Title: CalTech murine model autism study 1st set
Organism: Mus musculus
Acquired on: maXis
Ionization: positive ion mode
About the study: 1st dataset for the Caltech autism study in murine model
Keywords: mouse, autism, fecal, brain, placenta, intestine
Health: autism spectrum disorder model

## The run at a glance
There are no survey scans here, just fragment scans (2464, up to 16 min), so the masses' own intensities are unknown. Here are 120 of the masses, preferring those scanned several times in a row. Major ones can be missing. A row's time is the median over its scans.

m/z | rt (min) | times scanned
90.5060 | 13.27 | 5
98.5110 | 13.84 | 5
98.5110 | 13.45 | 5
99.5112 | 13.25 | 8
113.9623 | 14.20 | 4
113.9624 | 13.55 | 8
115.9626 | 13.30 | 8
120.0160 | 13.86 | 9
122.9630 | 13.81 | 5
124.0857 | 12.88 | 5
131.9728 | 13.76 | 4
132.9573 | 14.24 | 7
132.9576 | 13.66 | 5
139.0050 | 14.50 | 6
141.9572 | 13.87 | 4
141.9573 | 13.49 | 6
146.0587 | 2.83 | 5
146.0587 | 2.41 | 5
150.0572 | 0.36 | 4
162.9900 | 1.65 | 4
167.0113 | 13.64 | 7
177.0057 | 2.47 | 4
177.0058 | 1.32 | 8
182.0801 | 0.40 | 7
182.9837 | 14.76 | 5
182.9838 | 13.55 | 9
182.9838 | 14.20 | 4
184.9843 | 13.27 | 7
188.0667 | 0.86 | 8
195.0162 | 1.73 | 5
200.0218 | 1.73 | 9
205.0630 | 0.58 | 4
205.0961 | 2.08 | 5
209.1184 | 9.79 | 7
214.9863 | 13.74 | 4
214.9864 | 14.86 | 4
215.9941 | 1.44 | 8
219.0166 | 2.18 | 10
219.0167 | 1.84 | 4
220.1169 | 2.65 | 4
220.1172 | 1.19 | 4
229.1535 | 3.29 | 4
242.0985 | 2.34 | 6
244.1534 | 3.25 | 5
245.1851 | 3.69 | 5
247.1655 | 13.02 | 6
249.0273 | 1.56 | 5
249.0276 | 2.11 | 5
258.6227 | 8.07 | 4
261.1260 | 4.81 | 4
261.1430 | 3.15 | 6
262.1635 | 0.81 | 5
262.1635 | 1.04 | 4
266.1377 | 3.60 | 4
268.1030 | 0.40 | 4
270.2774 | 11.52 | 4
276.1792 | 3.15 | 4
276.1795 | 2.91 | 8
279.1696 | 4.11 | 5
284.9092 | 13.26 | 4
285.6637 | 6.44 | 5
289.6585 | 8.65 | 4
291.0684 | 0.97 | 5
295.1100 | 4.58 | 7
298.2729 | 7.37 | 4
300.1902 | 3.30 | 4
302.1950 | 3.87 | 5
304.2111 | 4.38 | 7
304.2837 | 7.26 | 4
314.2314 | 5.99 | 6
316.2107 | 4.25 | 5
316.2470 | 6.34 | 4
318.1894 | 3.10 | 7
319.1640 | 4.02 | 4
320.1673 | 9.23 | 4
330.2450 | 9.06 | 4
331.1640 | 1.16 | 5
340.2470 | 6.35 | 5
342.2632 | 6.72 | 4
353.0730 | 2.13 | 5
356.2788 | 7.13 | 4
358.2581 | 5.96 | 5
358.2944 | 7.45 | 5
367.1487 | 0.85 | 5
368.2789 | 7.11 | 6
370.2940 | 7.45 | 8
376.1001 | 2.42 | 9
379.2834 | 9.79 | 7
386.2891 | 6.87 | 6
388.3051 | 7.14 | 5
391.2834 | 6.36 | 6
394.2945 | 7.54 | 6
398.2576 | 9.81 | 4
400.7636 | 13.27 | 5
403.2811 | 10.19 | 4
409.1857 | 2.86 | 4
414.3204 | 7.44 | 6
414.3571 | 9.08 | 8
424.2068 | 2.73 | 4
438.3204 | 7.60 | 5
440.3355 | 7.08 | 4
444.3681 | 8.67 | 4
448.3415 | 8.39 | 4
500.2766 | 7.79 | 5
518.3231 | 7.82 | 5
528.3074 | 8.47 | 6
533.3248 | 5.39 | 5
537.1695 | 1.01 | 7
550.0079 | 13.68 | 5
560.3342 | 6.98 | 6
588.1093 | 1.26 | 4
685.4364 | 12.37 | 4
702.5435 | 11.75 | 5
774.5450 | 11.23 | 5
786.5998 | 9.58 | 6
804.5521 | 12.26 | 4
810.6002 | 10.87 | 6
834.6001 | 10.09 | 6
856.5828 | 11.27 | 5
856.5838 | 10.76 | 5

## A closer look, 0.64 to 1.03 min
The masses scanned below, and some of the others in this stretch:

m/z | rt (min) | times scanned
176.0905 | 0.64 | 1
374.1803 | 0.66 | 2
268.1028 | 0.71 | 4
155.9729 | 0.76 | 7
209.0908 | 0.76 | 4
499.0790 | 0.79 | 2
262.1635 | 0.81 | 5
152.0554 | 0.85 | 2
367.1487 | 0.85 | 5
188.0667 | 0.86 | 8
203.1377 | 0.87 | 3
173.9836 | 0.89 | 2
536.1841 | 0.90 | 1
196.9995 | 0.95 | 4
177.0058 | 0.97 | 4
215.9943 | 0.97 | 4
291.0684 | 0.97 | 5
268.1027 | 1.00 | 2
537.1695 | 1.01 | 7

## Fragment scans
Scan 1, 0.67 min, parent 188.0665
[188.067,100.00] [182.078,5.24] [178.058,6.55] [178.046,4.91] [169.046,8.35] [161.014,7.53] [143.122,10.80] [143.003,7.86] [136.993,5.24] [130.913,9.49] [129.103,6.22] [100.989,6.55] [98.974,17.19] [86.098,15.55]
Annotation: Ion formula probably C9H11NNaO2+. This ion alone may not settle the call.

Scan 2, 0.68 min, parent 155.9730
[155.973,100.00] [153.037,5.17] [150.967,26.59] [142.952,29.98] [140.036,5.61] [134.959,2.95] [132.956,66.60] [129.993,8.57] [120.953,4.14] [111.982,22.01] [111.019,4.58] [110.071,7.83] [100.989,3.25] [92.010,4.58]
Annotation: Reads as inorganic or metal-containing ion. Confidence 0.80.

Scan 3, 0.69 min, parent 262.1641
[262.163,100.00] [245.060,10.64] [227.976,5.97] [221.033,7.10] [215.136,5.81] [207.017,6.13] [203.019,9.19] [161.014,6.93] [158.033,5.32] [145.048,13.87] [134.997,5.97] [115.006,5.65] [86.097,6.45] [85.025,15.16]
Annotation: Ion formula probably C12H24NO5+. This spectrum alone may not be enough to confirm it.

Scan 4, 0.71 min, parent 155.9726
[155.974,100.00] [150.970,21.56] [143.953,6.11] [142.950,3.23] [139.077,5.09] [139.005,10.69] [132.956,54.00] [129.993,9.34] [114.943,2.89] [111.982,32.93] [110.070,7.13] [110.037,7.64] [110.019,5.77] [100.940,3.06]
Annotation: Reads as inorganic or metal-containing ion. Confidence 0.80.

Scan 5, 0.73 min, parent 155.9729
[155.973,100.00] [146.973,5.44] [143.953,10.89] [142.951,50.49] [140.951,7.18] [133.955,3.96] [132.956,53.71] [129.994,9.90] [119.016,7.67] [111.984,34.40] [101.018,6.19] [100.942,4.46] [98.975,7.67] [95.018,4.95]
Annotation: Reads as inorganic or metal-containing ion. Confidence 0.80.

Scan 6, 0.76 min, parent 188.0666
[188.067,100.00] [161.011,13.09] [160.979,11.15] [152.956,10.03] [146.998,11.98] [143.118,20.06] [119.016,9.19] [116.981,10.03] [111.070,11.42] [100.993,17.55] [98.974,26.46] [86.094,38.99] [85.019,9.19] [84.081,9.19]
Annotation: Ion formula C9H11NNaO2+; adduct and structure open. This ion alone may not settle the call.

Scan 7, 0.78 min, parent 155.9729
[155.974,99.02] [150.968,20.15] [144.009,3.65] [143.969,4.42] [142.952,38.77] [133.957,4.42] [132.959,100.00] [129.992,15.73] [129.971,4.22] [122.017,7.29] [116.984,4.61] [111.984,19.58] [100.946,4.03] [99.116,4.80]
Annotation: Reads as inorganic or metal-containing ion. Confidence 0.80.

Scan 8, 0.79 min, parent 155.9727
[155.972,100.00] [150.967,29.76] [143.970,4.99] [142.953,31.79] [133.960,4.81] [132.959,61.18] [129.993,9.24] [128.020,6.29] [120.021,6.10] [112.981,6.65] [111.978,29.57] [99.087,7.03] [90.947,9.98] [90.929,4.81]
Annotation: Reads as inorganic or metal-containing ion. Confidence 0.80.

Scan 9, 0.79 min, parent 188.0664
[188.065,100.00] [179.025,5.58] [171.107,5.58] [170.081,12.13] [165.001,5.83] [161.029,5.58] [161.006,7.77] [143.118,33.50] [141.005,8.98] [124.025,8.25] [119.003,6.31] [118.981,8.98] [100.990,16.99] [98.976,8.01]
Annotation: Unassigned.

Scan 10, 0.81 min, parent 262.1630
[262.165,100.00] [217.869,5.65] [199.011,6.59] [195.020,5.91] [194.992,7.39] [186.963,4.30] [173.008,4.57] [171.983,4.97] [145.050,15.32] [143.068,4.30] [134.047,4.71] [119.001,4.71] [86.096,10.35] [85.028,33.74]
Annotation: Small ions: 86.096 C5H12N+, 85.028 C4H5O2+. Often a marker: 86.096 (leucine or isoleucine immonium); isomers are possible.

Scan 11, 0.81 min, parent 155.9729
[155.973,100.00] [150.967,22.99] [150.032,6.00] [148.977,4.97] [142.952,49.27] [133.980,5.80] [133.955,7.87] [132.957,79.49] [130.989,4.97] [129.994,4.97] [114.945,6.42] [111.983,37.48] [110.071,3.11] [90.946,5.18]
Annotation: Reads as inorganic or metal-containing ion. Confidence 0.80.

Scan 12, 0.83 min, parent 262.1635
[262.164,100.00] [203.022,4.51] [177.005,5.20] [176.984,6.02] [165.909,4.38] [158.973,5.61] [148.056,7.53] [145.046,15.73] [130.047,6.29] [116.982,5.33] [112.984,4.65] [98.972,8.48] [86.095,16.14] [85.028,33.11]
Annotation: Ion formula probably C12H24NO5+. A better scan would help confirm this.

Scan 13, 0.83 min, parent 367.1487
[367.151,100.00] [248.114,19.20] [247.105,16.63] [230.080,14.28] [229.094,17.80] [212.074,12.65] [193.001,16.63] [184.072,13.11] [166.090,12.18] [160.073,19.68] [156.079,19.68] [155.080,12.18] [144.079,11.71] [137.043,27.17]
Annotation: Candidate ion formulas, none certain: C17H23N2O7+, score 0.29.

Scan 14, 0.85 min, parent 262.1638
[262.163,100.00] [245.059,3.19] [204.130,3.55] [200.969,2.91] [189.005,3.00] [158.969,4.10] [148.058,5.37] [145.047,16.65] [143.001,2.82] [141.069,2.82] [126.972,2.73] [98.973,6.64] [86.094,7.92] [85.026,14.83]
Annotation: Ion formula probably C12H24NO5+.

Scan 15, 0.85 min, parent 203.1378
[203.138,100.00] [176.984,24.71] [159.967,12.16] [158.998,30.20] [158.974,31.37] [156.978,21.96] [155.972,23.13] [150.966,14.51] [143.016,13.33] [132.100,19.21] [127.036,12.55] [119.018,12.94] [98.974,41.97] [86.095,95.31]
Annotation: Ion formula probably C9H19N2O3+. A better scan would help confirm this. Some main peaks are unassigned, so the spectrum may be mixed.

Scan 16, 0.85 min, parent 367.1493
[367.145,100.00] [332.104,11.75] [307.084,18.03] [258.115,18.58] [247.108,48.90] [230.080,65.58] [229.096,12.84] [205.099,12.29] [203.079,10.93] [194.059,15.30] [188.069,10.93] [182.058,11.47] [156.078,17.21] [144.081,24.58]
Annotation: [M+H]+ of C17H22N2O7; a weak lead is Tryptophan 2-C-mannoside, NC(Cc1c(C2OC(CO)C(O)C(O)C2O)[nH]c2ccccc12)C(=O)O or something close to it. A better scan would help confirm this. Confidence 0.69.
Annotated peaks:
  367.145 C17H23N2O7+ precursor
  247.108 C13H15N2O3+ loss of C4H8O4
  230.080 C13H12NO3+ loss of C4H11NO4
  229.096 C13H13N2O2+ loss of C4H10O5
  205.099 C16H13+
  203.079 C11H11N2O2+ loss of C6H12O5
  194.059 C13H8NO+
  188.069 C11H10NO2+ loss of C6H13NO5
  182.058 C12H8NO+
  144.081 C10H10N+
Structure candidates for C17H22N2O7 [M+H]+, most likely first:
  Tryptophan 2-C-mannoside, NC(Cc1c(C2OC(CO)C(O)C(O)C2O)[nH]c2ccccc12)C(=O)O, p=0.28
  other, p=0.72

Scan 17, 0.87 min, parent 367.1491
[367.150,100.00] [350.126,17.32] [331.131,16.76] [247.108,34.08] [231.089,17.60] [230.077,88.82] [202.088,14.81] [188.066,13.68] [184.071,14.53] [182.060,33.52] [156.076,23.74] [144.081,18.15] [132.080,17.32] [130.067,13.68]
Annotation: [M+H]+ of C17H22N2O7; a weak lead is Tryptophan 2-C-mannoside, NC(Cc1c(C2OC(CO)C(O)C(O)C2O)[nH]c2ccccc12)C(=O)O or something close to it. A better scan would help confirm this. Confidence 0.69.
Annotated peaks:
  367.150 C17H23N2O7+ precursor
  231.089 C16H11N2+
  182.060 C12H8NO+
  132.080 C9H10N+
Structure candidates for C17H22N2O7 [M+H]+, most likely first:
  Tryptophan 2-C-mannoside, NC(Cc1c(C2OC(CO)C(O)C(O)C2O)[nH]c2ccccc12)C(=O)O, p=0.28
  other, p=0.72

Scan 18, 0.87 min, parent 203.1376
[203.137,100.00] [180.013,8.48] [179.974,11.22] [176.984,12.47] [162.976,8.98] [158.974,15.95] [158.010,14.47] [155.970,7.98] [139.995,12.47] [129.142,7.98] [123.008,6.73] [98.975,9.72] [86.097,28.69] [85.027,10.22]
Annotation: Ion formula probably C9H19N2O3+. A better scan would help confirm this.

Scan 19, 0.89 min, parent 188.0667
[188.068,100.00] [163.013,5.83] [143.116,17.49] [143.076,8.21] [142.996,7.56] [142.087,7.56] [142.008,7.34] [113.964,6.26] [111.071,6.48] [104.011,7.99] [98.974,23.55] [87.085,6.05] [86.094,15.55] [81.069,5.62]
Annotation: Ion formula C9H11NNaO2+; adduct and structure open. This ion alone may not settle the call.

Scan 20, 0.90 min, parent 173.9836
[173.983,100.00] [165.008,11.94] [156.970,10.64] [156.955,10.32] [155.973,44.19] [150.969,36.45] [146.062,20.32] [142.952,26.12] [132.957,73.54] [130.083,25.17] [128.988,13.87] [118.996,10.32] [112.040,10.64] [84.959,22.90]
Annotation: Mass differences fit H2O to 155.973.

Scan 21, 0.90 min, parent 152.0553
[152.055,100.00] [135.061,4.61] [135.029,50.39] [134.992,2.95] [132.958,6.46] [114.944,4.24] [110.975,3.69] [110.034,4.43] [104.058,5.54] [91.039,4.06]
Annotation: Ion formula probably C5H6N5O+. A better scan would help confirm this. Confidence 0.54.
Annotated peaks:
  152.055 C5H6N5O+ precursor
  135.029 C5H3N4O+ loss of NH3
  110.034 C4H4N3O+ loss of CH2N2

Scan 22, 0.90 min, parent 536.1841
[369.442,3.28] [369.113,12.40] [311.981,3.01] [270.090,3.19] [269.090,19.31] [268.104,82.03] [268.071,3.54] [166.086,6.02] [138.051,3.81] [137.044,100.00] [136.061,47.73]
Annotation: Candidate ion formulas, none certain: C17H35N3O14P+, score 0.09.

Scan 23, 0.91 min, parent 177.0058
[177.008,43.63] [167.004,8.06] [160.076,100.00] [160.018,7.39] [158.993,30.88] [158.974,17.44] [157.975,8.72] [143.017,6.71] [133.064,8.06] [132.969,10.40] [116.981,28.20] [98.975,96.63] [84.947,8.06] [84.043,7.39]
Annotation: Reads as inorganic or metal-containing ion. A better scan would help confirm this. Confidence 0.72.

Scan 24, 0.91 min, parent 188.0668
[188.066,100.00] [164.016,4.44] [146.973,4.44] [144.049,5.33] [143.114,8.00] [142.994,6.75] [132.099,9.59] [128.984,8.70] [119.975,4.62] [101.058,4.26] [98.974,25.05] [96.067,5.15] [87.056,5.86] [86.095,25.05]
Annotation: Ion formula probably C9H11NNaO2+. This ion alone may not settle the call.

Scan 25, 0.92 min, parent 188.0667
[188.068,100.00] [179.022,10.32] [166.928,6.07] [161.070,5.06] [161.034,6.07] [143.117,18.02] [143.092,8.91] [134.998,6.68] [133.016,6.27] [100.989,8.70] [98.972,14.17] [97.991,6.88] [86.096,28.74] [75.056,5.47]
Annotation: Ion formula probably C9H11NNaO2+. This ion alone may not settle the call.

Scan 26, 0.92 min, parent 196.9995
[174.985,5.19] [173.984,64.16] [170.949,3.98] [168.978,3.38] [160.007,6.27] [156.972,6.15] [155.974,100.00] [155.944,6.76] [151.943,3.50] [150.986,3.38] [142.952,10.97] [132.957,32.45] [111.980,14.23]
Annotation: Reads as inorganic or metal-containing ion. Confidence 0.80.

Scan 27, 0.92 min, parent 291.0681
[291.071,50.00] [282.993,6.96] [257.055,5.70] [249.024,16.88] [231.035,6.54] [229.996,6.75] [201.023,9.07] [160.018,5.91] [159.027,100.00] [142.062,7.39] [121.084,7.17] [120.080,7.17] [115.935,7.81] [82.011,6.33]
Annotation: Mass differences fit C5H8O4 to 159.027. Small ions: 121.084 C5H13O3+.

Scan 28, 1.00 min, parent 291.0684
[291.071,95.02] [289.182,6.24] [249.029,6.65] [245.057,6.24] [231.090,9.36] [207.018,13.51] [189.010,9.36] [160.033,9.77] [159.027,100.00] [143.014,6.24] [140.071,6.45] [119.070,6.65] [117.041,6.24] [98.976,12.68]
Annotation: Tentatively Inosine, O=c1nc[nH]c2c1ncn2C1OC(CO)C(O)C1O (C10H12N4O5, [M+Na]+). Confidence 0.69. Likely class: Purine nucleosides. A better scan would help confirm this.
Annotated peaks:
  291.071 C10H12N4NaO5+ precursor
  159.027 C5H4N4NaO+ loss of C5H8O4
  140.071 C7H10NO2+ loss of C3H2N3NaO3
Structure candidates for C10H12N4O5 [M+Na]+, most likely first:
  Inosine, O=c1nc[nH]c2c1ncn2C1OC(CO)C(O)C1O, p=0.69
  Allopurinol riboside, OCC1OC(n2ncc3c(O)ncnc32)C(O)C1O, p=0.04
  other, p=0.27

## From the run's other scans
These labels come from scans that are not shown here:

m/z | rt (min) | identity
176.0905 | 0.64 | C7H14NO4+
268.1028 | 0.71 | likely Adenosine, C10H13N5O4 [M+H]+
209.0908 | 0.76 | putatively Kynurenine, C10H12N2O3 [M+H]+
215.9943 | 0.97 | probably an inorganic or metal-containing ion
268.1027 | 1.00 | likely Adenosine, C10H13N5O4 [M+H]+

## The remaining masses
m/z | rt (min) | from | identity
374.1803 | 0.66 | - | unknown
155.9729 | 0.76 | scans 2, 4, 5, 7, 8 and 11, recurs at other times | probably an inorganic or metal-containing ion (perhaps background, or a peak's tail)
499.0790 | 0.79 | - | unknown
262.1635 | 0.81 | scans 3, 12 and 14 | tentatively C12H24NO5+
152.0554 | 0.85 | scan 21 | tentatively C5H6N5O+
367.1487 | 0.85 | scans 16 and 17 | tentatively Tryptophan 2-C-mannoside or an isomer, C17H22N2O7 [M+H]+
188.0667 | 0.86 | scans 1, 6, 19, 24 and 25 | tentatively C9H11NNaO2+
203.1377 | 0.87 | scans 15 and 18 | tentatively C9H19N2O3+ (the spectrum may be mixed)
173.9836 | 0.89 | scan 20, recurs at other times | unknown (perhaps background, or a peak's tail)
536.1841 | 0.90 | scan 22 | unknown
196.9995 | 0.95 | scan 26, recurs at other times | probably an inorganic or metal-containing ion (perhaps background, or a peak's tail)
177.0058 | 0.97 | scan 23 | probably an inorganic or metal-containing ion
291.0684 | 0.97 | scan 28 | tentatively Inosine, C10H12N4O5 [M+Na]+
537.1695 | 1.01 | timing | probably [2M+H]+ of the molecule that gives 291.0684 (tentatively Inosine)

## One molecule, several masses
- At 0.97 min, 2 masses probably come from one molecule, tentatively Inosine (C10H12N4O5): 291.0684 [M+Na]+ and 537.1695 [2M+H]+.